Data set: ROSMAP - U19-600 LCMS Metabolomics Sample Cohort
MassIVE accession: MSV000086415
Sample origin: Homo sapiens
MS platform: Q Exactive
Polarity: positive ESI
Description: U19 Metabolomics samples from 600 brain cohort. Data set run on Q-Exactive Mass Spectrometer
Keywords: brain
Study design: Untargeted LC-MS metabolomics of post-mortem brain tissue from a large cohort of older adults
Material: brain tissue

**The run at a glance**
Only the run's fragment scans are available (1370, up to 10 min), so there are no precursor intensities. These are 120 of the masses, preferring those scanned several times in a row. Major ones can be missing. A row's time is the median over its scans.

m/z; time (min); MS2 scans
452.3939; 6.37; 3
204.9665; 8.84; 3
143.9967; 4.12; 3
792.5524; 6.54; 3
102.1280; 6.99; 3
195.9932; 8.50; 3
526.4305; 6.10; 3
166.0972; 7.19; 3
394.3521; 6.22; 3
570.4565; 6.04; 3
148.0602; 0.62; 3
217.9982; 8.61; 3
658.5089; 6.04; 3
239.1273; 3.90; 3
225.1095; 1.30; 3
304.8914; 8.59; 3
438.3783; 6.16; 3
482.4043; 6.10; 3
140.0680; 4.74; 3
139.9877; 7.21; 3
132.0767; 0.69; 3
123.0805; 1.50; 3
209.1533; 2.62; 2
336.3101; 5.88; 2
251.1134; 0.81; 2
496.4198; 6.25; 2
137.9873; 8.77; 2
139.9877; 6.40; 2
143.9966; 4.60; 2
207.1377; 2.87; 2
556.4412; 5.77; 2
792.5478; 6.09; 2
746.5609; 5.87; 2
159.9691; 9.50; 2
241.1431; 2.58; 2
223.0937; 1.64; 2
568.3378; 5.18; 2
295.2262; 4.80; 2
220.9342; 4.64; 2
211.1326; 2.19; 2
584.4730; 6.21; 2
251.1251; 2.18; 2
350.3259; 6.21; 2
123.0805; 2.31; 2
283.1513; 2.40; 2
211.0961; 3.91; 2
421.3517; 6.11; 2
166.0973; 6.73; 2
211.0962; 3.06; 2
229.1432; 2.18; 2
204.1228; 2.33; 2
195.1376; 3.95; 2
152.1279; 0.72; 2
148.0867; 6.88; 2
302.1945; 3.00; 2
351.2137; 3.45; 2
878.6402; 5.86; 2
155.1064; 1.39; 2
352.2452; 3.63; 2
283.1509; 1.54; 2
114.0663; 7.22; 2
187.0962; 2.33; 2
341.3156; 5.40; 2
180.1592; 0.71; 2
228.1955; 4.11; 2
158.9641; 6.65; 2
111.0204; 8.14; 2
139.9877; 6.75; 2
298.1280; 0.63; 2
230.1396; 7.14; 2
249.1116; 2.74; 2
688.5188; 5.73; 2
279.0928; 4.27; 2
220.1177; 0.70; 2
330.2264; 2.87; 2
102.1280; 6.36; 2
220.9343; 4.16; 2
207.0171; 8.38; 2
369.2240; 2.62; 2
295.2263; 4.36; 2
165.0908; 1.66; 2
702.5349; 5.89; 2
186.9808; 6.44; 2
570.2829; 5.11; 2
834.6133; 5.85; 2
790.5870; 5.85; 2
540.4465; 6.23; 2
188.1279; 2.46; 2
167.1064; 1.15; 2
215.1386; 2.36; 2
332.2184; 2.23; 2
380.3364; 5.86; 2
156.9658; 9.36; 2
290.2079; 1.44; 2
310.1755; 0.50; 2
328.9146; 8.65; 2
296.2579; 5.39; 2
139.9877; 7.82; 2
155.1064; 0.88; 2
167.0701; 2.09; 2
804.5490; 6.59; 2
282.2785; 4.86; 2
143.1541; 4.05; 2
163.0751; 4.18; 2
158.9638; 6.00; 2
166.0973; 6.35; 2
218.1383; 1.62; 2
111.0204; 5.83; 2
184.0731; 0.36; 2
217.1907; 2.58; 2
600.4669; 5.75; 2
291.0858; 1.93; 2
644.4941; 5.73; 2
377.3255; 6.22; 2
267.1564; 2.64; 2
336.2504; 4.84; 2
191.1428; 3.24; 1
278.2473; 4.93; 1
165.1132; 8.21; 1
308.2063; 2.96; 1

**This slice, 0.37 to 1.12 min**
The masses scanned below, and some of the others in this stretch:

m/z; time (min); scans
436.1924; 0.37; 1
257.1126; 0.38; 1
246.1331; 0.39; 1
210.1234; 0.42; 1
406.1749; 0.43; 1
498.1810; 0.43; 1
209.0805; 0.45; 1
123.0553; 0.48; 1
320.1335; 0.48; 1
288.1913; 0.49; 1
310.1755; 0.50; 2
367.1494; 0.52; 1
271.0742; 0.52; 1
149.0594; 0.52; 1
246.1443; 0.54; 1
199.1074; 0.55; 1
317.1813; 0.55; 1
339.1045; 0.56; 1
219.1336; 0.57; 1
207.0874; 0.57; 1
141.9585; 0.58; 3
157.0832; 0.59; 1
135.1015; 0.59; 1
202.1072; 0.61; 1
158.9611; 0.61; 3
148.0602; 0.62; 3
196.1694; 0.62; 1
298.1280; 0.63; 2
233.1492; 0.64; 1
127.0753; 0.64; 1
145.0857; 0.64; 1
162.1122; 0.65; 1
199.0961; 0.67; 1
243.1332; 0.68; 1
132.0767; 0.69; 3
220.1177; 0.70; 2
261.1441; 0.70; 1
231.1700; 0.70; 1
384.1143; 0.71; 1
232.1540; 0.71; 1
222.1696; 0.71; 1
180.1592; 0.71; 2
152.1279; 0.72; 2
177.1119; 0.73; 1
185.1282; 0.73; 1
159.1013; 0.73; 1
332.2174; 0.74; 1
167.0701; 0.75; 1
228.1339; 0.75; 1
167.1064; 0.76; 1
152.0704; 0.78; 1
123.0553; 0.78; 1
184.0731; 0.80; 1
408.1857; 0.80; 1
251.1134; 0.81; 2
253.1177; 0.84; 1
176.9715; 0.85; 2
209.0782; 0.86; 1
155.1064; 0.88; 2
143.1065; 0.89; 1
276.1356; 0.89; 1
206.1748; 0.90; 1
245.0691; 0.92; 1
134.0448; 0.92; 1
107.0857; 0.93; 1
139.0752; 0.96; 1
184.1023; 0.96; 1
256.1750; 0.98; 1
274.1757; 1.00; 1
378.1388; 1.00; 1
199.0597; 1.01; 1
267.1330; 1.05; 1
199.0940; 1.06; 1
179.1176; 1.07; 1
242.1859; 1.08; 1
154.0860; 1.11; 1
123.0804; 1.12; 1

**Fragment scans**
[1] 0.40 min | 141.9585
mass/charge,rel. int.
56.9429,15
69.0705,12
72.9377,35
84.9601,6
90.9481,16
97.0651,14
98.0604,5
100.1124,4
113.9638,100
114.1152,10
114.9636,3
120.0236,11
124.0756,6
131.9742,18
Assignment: Likely inorganic or metal-containing ion. Estimated probability 0.80.

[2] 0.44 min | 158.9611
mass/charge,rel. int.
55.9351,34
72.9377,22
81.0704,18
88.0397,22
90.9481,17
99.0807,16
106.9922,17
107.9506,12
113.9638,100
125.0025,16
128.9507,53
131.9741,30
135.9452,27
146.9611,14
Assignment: Likely inorganic or metal-containing ion. Estimated probability 0.80.

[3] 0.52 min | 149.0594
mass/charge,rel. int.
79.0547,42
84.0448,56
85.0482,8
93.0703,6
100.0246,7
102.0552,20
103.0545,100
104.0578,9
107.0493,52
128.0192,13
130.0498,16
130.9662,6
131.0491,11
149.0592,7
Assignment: Ion C9H9O2+, likely [M+H]+ of C9H8O2; structure open. Estimated probability 0.99.
Annotated peaks:
- 79.0547: C6H7+ (loss of C3H2O2)
- 93.0703: C7H9+ (loss of C2O2)
- 103.0545: C8H7+ (loss of CH2O2)
- 107.0493: C7H7O+ (loss of C2H2O)
- 131.0491: C9H7O+ (loss of H2O)
- 149.0592: precursor

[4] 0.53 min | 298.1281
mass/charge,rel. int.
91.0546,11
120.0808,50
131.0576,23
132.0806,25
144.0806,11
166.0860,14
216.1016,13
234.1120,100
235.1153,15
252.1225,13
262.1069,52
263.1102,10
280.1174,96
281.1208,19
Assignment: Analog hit: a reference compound | O=CC(NC(Cc1ccccc1)C(=O)O)C(O)C(O)C(O)CO | [M+H]+ | delta -30.0106 | -CH2O. Formula C14H19NO6, [M+H]+. The scaffold is a hypothesis.
Annotated peaks:
- 91.0546: C7H7+
- 120.0808: C8H10N+
- 132.0806: C9H10N+
- 144.0806: C10H10N+
- 166.0860: C9H12NO2+
- 216.1016: C13H14NO2+
- 234.1120: C13H16NO3+ (loss of CH2O2 + H2O)
- 252.1225: C13H18NO4+ (loss of CH2O2)
- 262.1069: C14H16NO4+ (loss of 2 H2O)
- 280.1174: C14H18NO5+ (loss of H2O)

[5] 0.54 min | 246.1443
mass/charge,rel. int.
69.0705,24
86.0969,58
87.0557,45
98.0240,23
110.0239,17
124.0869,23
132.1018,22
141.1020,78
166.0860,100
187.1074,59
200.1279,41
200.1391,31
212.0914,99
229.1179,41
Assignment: Ion C10H20N3O4+, likely [M+H]+ of C10H19N3O4; structure open. Estimated probability 0.97. Likely class: Carboxylic acids and derivatives.
Possible structures for C10H19N3O4 [M+H]+ (probability):
- Asparaginyl-Isoleucine, CCC(C)C(NC(=O)C(N)CC(N)=O)C(=O)O: 18%
- Asn-Leu, CC(C)CC(NC(=O)C(N)CC(N)=O)C(=O)O: 4%
- other: 78%
Annotated peaks:
- 69.0705: C5H9+
- 86.0969: C5H12N+
- 87.0557: C3H7N2O+
- 98.0240: C4H4NO2+
- 110.0239: C5H4NO2+
- 124.0869: C6H10N3+
- 132.1018: C6H14NO2+
- 141.1020: C7H13N2O+
- 166.0860: C9H12NO2+
- 187.1074: C8H15N2O3+ (loss of C2H5NO)
- 200.1391: C9H18N3O2+ (loss of CH2O2)
- 229.1179: C10H17N2O4+ (loss of NH3)

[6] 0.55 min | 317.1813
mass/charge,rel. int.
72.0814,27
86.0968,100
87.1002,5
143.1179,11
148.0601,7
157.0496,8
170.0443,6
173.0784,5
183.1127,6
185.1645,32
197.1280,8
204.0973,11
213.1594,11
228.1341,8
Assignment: Ion C13H25N4O5+, likely [M+H]+ of C13H24N4O5; structure open. Estimated probability 0.76.
Annotated peaks:
- 72.0814: C4H10N+
- 86.0968: C5H12N+
- 143.1179: C7H15N2O+
- 148.0601: C5H10NO4+
- 157.0496: C7H9O4+
- 170.0443: C7H8NO4+
- 183.1127: C9H15N2O2+
- 185.1645: C10H21N2O+
- 197.1280: C10H17N2O2+
- 204.0973: C7H14N3O4+
- 213.1594: C11H21N2O2+
- 228.1341: C10H18N3O3+ (loss of C3H7NO2)

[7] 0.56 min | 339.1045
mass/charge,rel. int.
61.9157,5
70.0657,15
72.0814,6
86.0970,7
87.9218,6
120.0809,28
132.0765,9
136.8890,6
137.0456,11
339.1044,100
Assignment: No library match. No formula scored well. Fragments with one fitting formula: 137.0456 C5H5N4O+, 120.0809 C8H10N+. Commonly read as 120.0809 (phenylalanine immonium), though other structures fit.

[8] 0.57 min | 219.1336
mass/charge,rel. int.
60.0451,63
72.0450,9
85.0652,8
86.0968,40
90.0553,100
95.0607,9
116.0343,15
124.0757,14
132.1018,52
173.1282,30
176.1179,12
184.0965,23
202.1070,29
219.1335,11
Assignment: Ion C9H19N2O4+, likely [M+H]+ of C9H18N2O4; structure open. Estimated probability 0.95. Likely class: Carboxylic acids and derivatives.
Possible structures for C9H18N2O4 [M+H]+ (probability):
- Pantothenamide, CC(C)(CO)C(O)C(=O)NCCC(N)=O: 47%
- CC(C)(CN)C(O)C(=O)NCCC(=O)O: 4%
- other: 49%
Annotated peaks:
- 60.0451: C2H6NO+
- 72.0450: C3H6NO+
- 85.0652: C5H9O+
- 86.0968: C5H12N+
- 90.0553: C3H8NO2+
- 95.0607: C5H7N2+
- 116.0343: C4H6NO3+
- 124.0757: C7H10NO+
- 132.1018: C6H14NO2+ (loss of C3H5NO2)
- 173.1282: C8H17N2O2+ (loss of CH2O2)
- 184.0965: C9H14NO3+ (loss of H2O + NH3)
- 202.1070: C9H16NO4+ (loss of NH3)
- 219.1335: precursor

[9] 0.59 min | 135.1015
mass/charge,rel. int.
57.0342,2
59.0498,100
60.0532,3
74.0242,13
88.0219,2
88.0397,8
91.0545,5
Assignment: Ion C6H15O3+, likely [M+H]+ of C6H14O3; structure open. Estimated probability 0.97. Likely class: Organooxygen compounds.
Annotated peaks:
- 59.0498: C3H7O+ (loss of C3H8O2)

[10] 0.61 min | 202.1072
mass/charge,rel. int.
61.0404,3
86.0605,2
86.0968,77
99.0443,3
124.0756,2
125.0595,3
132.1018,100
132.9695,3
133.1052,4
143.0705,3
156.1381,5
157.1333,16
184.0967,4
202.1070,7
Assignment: Elutes with scan 8, and together they fit one molecule, C9H18N2O4, as [M+H]+ there and [M+H-NH3]+ here. That would make the ion C9H16NO4+.
Annotated peaks:
- 86.0968: C5H12N+
- 132.1018: C6H14NO2+ (loss of C3H2O2)
- 202.1070: precursor

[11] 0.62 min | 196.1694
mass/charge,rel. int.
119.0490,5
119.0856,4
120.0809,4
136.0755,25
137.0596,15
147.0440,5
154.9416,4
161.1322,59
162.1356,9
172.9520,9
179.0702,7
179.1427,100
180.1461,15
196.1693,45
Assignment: Ion formula C12H22NO+; adduct and structure open. Estimated probability 1.00.
Possible structures for C12H21NO [M+H]+ (probability):
- 3-Amino-5,7-dimethyl-1-adamantanol, CC12CC3(C)CC(N)(C1)CC(O)(C2)C3: 18%
- 3-(1-aminoethyl)adamantan-1-ol, CC(N)C12CC3CC(CC(O)(C3)C1)C2: 7%
- other: 75%
Annotated peaks:
- 161.1322: C12H17+ (loss of H2O + NH3)
- 179.1427: C12H19O+ (loss of NH3)
- 196.1693: precursor

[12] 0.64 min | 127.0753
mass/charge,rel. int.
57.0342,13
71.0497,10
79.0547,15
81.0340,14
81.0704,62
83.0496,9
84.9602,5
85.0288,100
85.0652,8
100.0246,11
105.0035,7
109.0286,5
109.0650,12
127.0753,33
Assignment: Ion formula C7H11O2+; adduct and structure open. Estimated probability 1.00.
Annotated peaks:
- 57.0342: C3H5O+ (loss of C4H6O)
- 71.0497: C4H7O+ (loss of C3H4O)
- 79.0547: C6H7+ (loss of CH4O2)
- 81.0340: C5H5O+ (loss of C2H6O)
- 81.0704: C6H9+ (loss of CH2O2)
- 83.0496: C5H7O+ (loss of C2H4O)
- 85.0288: C4H5O2+ (loss of C3H6)
- 85.0652: C5H9O+ (loss of C2H2O)
- 109.0650: C7H9O+ (loss of H2O)
- 127.0753: precursor

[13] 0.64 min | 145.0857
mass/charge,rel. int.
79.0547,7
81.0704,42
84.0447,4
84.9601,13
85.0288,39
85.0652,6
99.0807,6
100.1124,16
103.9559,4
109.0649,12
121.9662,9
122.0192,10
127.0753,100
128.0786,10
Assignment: Ion C7H13O3+, likely [M+H]+ of C7H12O3; structure open. Estimated probability 0.95.
Possible structures for C7H12O3 [M+H]+ (probability):
- 3-(oxolan-2-yl)propanoic acid, O=C(O)CCC1CCCO1: 6%
- 5-(2-hydroxypropyl)oxolan-2-one, CC(O)CC1CCC(=O)O1: 4%
- other: 90%
Annotated peaks:
- 79.0547: C6H7+
- 81.0704: C6H9+ (loss of CH2O2 + H2O)
- 85.0288: C4H5O2+ (loss of C3H8O)
- 85.0652: C5H9O+ (loss of C2H4O2)
- 99.0807: C6H11O+ (loss of CH2O2)
- 109.0649: C7H9O+ (loss of 2 H2O)
- 127.0753: C7H11O2+ (loss of H2O)

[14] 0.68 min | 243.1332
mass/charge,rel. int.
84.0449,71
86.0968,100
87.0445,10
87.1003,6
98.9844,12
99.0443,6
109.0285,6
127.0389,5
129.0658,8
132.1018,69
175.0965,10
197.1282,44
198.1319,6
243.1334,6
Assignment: Ion formula C11H19N2O4+; adduct and structure open. Estimated probability 1.00. Likely class: Carboxylic acids and derivatives.
Annotated peaks:
- 84.0449: C4H6NO+
- 86.0968: C5H12N+
- 87.0445: C4H7O2+
- 99.0443: C5H7O2+
- 109.0285: C6H5O2+
- 127.0389: C6H7O3+
- 129.0658: C5H9N2O2+
- 132.1018: C6H14NO2+
- 175.0965: C8H15O4+ (loss of C3H4N2)
- 197.1282: C10H17N2O2+ (loss of CH2O2)
- 243.1334: precursor

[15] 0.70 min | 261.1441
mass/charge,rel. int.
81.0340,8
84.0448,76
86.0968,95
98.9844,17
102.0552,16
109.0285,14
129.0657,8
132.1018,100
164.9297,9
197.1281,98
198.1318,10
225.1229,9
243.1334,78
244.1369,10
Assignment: Tentatively Glu-Leu, CC(C)CC(NC(=O)C(N)CCC(=O)O)C(=O)O or a related isomer (C11H20N2O5, [M+H]+). Estimated probability 0.52. Likely class: Carboxylic acids and derivatives.
Possible structures for C11H20N2O5 [M+H]+ (probability):
- Glu-Leu, CC(C)CC(NC(=O)C(N)CCC(=O)O)C(=O)O: 41%
- other: 59%
Annotated peaks:
- 81.0340: C5H5O+
- 84.0448: C4H6NO+
- 86.0968: C5H12N+
- 102.0552: C4H8NO2+
- 109.0285: C6H5O2+
- 129.0657: C5H9N2O2+
- 132.1018: C6H14NO2+
- 197.1281: C10H17N2O2+ (loss of CH2O2 + H2O)
- 225.1229: C11H17N2O3+ (loss of 2 H2O)
- 243.1334: C11H19N2O4+ (loss of H2O)

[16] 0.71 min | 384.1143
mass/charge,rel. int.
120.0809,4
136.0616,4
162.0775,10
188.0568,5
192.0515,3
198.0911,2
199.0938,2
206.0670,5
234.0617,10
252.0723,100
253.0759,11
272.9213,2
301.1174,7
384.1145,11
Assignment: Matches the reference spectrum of S-N6-succinyladenosine. Formula C14H17N5O8, ion [M+H]+, structure OC1C(O)C(CO)OC1n1cnc2c(NC(CC(=O)O)C(=O)O)ncnc21. Compound class: Nucleosides, nucleotides, and analogues / Purine nucleosides.
Annotated peaks:
- 136.0616: C5H6N5+ protonated adenine
- 162.0775: C7H8N5+
- 188.0568: C8H6N5O+
- 192.0515: C7H6N5O2+
- 206.0670: C8H8N5O2+
- 252.0723: C9H10N5O4+ (*n1cnc2c(NC(CC(=O)O)C(=O)O)ncnc21)
- 384.1145: precursor

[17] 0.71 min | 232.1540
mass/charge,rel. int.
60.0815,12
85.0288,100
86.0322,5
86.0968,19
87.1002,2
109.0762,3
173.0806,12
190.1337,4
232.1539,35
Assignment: CAR 4:0, C11H21NO4, [M+H]+ (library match). Belongs to acylcarnitine.
Annotated peaks:
- 60.0815: C3H10N+
- 85.0288: C4H5O2+
- 173.0806: C8H13O4+ (loss of C3H9N)
- 232.1539: precursor

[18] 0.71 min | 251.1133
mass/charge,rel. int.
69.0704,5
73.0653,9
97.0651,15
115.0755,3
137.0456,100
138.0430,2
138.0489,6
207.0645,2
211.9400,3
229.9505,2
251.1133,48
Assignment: Ion C11H15N4O3+, likely [M+H]+ of C11H14N4O3; structure open. Estimated probability 0.95.
Possible structures for C11H14N4O3 [M+H]+ (probability):
- O=C(O)CCCCCn1cnc2c(=O)[nH]cnc21 (in silico): 18%
- Aristeromycin M, CC1CC(n2cnc3c(=O)[nH]cnc32)C(O)C1O: 6%
- other: 76%
Annotated peaks:
- 69.0704: C5H9+
- 73.0653: C4H9O+
- 97.0651: C6H9O+
- 137.0456: C5H5N4O+
- 251.1133: precursor

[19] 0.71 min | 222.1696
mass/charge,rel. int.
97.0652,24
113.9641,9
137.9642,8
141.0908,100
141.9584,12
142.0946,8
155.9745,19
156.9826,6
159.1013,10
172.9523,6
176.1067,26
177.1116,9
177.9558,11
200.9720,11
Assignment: Ion C10H24NO4+, likely [M+NH4]+ of C10H20O4; structure open. Estimated probability 0.97.
Annotated peaks:
- 97.0652: C6H9O+
- 141.0908: C8H13O2+
- 159.1013: C8H15O3+

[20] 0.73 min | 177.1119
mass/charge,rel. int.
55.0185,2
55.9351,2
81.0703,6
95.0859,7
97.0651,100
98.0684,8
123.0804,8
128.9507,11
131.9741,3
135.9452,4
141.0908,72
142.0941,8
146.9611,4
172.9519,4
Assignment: Ion C8H17O4+, likely [M+H]+ of C8H16O4; structure open. Estimated probability 0.96.
Possible structures for C8H16O4 [M+H]+ (probability):
- CC(O)C1(O)CCC(O)OC1C (in silico): 18%
- 2,3-Dihydropyrenophorolic acid, CC(O)CCC(O)CCC(=O)O: 4%
- other: 78%
Annotated peaks:
- 81.0703: C6H9+
- 95.0859: C7H11+
- 97.0651: C6H9O+
- 123.0804: C8H11O+ (loss of 3 H2O)
- 141.0908: C8H13O2+ (loss of 2 H2O)

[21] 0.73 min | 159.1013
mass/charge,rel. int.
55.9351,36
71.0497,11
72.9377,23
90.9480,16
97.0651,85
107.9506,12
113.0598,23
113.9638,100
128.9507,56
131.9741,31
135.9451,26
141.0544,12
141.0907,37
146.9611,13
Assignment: Ion C8H15O3+, likely [M+H]+ of C8H14O3; structure open. Much of the strong signal is not assigned to this ion.

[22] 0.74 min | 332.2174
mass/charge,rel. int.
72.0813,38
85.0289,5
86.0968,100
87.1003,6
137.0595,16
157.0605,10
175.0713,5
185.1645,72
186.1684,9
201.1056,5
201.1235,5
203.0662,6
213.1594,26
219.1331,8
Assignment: Ion C15H30N3O5+, likely [M+H]+ of C15H29N3O5; structure open. Estimated probability 0.96.
Possible structures for C15H29N3O5 [M+H]+ (probability):
- Leu-Val-Thr, CC(C)CC(N)C(=O)NC(C(=O)NC(C(=O)O)C(C)O)C(C)C: 9%
- Ile-Val-Thr, CCC(C)C(N)C(=O)NC(C(=O)NC(C(=O)O)C(C)O)C(C)C: 3%
- other: 88%
Annotated peaks:
- 72.0813: C4H10N+
- 85.0289: C4H5O2+
- 86.0968: C5H12N+
- 137.0595: C8H9O2+
- 157.0605: C6H9N2O3+
- 175.0713: C6H11N2O4+
- 185.1645: C10H21N2O+
- 201.1235: C9H17N2O3+
- 203.0662: C7H11N2O5+
- 213.1594: C11H21N2O2+
- 219.1331: C9H19N2O4+

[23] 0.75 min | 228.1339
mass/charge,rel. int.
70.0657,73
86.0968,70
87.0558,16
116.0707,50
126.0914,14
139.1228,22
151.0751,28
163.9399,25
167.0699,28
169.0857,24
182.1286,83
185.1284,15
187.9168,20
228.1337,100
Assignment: Ion C10H18N3O3+, likely [M+H]+ of C10H17N3O3; structure open. Estimated probability 0.91. Likely class: Carboxylic acids and derivatives.
Annotated peaks:
- 70.0657: C4H8N+
- 86.0968: C5H12N+
- 87.0558: C3H7N2O+
- 116.0707: C5H10NO2+
- 126.0914: C7H12NO+
- 139.1228: C8H15N2+ (loss of C2H3NO3)
- 151.0751: C9H11O2+ (loss of CH7N3O)
- 167.0699: C9H11O3+ (loss of CH7N3)
- 169.0857: C9H13O3+ (loss of CH5N3)
- 182.1286: C9H16N3O+ (loss of CH2O2)
- 185.1284: C9H17N2O2+ (loss of HNCO)
- 228.1337: precursor

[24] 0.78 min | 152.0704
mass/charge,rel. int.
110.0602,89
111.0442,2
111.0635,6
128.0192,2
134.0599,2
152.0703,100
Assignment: C8H9NO2, seen as [M+H]+; assigned to Acetaminophen, CC(=O)Nc1ccc(O)cc1. Estimated probability 0.94. Likely class: Phenols.
Possible structures for C8H9NO2 [M+H]+ (probability):
- Acetaminophen, CC(=O)Nc1ccc(O)cc1: 94%
- other: 6%
Annotated peaks:
- 110.0602: C6H8NO+ (loss of C2H2O)
- 152.0703: precursor

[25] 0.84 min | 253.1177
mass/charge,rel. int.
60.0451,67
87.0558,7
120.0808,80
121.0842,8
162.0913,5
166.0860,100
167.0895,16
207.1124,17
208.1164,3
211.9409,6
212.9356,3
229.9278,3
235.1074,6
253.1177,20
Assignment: [M+H]+ of C12H16N2O4: Ser-phe, NC(CO)C(=O)NC(Cc1ccccc1)C(=O)O, or an isomer much like it. Estimated probability 0.93. Likely class: Carboxylic acids and derivatives.
Annotated peaks:
- 60.0451: C2H6NO+
- 87.0558: C3H7N2O+
- 120.0808: C8H10N+
- 162.0913: C10H12NO+ (loss of C2H5NO3)
- 166.0860: C9H12NO2+ (loss of C3H5NO2)
- 207.1124: C11H15N2O2+ (loss of CH2O2)
- 235.1074: C12H15N2O3+ (loss of H2O)
- 253.1177: precursor

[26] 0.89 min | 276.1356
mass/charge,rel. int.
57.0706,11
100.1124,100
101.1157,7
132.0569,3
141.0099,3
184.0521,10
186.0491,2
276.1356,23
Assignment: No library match. Candidate ion formulas, none certain: C12H23NO4P+ 0.42. Fragments with one fitting formula: 100.1124 C6H14N+.

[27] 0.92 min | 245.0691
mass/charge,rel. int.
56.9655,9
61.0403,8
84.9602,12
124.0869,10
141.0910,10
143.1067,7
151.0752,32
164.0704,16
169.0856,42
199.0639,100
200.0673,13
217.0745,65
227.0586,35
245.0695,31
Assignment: Likely metal adduct ion. This scan alone may not settle the call. Estimated probability 0.83.

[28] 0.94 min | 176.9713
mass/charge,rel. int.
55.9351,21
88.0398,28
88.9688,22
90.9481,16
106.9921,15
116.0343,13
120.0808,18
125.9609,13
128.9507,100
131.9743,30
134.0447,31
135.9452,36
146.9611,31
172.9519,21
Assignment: Likely inorganic or metal-containing ion. Estimated probability 0.80.

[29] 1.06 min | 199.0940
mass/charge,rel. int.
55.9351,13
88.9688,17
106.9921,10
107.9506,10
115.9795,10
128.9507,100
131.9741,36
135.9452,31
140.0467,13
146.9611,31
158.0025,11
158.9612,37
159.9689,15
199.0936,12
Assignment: Tentative composition C8H16NaO4+. Another ion of the same compound would help confirm this. Much of the strong signal is not assigned to this ion.

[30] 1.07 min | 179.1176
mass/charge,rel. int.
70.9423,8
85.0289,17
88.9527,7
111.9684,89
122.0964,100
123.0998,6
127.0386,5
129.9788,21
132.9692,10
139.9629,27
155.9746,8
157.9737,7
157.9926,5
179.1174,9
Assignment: Ion formula C10H15N2O+; adduct and structure open. Much of the strong signal is not assigned to this ion.

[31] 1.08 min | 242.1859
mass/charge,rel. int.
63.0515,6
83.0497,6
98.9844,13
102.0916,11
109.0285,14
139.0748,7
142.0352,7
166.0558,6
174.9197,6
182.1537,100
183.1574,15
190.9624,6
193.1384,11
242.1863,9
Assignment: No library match. Candidate ion formulas, none certain: C12H24N3O2+ 0.13. Fragments with one fitting formula: 102.0916 C5H12NO+.

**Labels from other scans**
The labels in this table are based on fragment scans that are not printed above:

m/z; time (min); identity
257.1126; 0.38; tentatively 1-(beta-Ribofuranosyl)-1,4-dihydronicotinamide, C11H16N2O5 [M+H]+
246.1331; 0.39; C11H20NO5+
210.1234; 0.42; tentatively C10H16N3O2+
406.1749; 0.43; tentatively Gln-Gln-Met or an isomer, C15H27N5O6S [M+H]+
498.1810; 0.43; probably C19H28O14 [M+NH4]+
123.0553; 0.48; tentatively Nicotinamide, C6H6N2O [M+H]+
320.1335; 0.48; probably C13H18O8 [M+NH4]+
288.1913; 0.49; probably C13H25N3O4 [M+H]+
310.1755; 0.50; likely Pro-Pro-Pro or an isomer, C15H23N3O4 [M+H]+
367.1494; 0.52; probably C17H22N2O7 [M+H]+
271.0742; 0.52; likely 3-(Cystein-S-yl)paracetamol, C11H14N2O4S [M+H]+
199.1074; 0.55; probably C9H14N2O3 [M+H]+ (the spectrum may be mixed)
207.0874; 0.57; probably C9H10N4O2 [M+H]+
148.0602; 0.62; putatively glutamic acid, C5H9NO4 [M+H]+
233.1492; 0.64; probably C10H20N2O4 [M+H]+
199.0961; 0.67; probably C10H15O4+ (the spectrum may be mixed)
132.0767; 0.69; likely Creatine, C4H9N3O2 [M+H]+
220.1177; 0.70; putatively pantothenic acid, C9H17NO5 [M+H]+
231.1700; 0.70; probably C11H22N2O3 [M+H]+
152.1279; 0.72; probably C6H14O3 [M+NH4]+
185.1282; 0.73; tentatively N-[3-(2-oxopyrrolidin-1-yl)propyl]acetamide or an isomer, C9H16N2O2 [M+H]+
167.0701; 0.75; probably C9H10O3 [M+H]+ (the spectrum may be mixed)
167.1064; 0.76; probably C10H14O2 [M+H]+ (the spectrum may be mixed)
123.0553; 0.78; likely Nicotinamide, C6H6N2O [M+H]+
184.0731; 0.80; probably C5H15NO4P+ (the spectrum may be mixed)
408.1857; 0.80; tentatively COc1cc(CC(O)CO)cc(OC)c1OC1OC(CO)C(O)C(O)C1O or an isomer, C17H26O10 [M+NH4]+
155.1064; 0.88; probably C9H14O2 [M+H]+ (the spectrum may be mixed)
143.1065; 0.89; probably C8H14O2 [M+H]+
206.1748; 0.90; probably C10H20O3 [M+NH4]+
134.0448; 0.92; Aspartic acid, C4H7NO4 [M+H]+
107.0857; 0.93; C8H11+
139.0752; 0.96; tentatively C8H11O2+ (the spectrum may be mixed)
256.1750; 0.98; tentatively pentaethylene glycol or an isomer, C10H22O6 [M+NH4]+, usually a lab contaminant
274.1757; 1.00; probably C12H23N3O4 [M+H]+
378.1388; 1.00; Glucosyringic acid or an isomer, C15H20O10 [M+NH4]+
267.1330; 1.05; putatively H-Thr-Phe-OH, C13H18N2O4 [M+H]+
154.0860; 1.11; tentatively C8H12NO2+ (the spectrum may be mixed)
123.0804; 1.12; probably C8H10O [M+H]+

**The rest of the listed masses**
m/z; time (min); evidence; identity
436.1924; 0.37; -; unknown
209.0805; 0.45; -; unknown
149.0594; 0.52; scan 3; probably C9H8O2 [M+H]+
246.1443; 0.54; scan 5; probably C10H19N3O4 [M+H]+
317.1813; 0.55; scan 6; probably C13H24N4O5 [M+H]+
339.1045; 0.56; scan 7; unknown
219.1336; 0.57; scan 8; probably C9H18N2O4 [M+H]+
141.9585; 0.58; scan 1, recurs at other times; probably an inorganic or metal-containing ion (perhaps background, or a peak's tail)
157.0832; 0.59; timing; probably [M+Na]+ of the molecule that gives 135.1015 (C6H14O3)
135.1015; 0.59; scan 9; probably C6H14O3 [M+H]+
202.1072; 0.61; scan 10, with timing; probably [M+H-NH3]+ of the molecule that gives 219.1336 (C9H18N2O4)
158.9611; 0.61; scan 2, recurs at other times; probably an inorganic or metal-containing ion (perhaps background, or a peak's tail)
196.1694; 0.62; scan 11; C12H22NO+
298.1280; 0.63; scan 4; probably C14H19NO6 [M+H]+
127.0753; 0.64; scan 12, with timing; probably [M+H-H2O]+ of the molecule that gives 145.0857 (C7H12O3)
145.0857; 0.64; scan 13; probably C7H12O3 [M+H]+
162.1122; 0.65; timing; probably [M+NH4]+ of the molecule that gives 145.0857 (C7H12O3)
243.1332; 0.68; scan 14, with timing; probably [M+H-H2O]+ of the molecule that gives 261.1441 (tentatively Glu-Leu or an isomer)
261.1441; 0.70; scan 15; tentatively Glu-Leu or an isomer, C11H20N2O5 [M+H]+
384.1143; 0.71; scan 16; putatively S-N6-succinyladenosine, C14H17N5O8 [M+H]+
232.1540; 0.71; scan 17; putatively CAR 4:0, C11H21NO4 [M+H]+
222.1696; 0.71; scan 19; probably C10H20O4 [M+NH4]+
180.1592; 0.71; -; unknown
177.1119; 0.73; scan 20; probably C8H16O4 [M+H]+
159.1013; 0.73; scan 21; probably C8H14O3 [M+H]+ (the spectrum may be mixed)
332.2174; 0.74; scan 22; probably C15H29N3O5 [M+H]+
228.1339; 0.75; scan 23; probably C10H17N3O3 [M+H]+
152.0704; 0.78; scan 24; Acetaminophen, C8H9NO2 [M+H]+
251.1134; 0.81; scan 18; probably C11H14N4O3 [M+H]+
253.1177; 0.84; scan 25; Ser-phe or an isomer, C12H16N2O4 [M+H]+
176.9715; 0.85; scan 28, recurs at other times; probably an inorganic or metal-containing ion (perhaps background, or a peak's tail)
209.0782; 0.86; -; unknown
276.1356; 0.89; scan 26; unknown
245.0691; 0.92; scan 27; probably a metal adduct ion
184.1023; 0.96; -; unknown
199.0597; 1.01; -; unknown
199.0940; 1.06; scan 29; tentatively C8H16NaO4+ (the spectrum may be mixed)
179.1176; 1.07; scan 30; probably C10H15N2O+ (the spectrum may be mixed)
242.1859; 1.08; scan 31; unknown

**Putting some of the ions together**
- At 0.57 min, 2 masses probably come from one molecule, C9H18N2O4: 219.1336 [M+H]+ and 202.1072 [M+H-NH3]+.
- At 0.59 min, 2 masses probably come from one molecule, C6H14O3: 135.1015 [M+H]+ and 157.0832 [M+Na]+.
- At 0.64 min, 3 masses probably come from one molecule, C7H12O3: 145.0857 [M+H]+, 162.1122 [M+NH4]+ and 127.0753 [M+H-H2O]+.
- At 0.70 min, 2 masses probably come from one molecule, tentatively Glu-Leu or an isomer (C11H20N2O5): 261.1441 [M+H]+ and 243.1332 [M+H-H2O]+.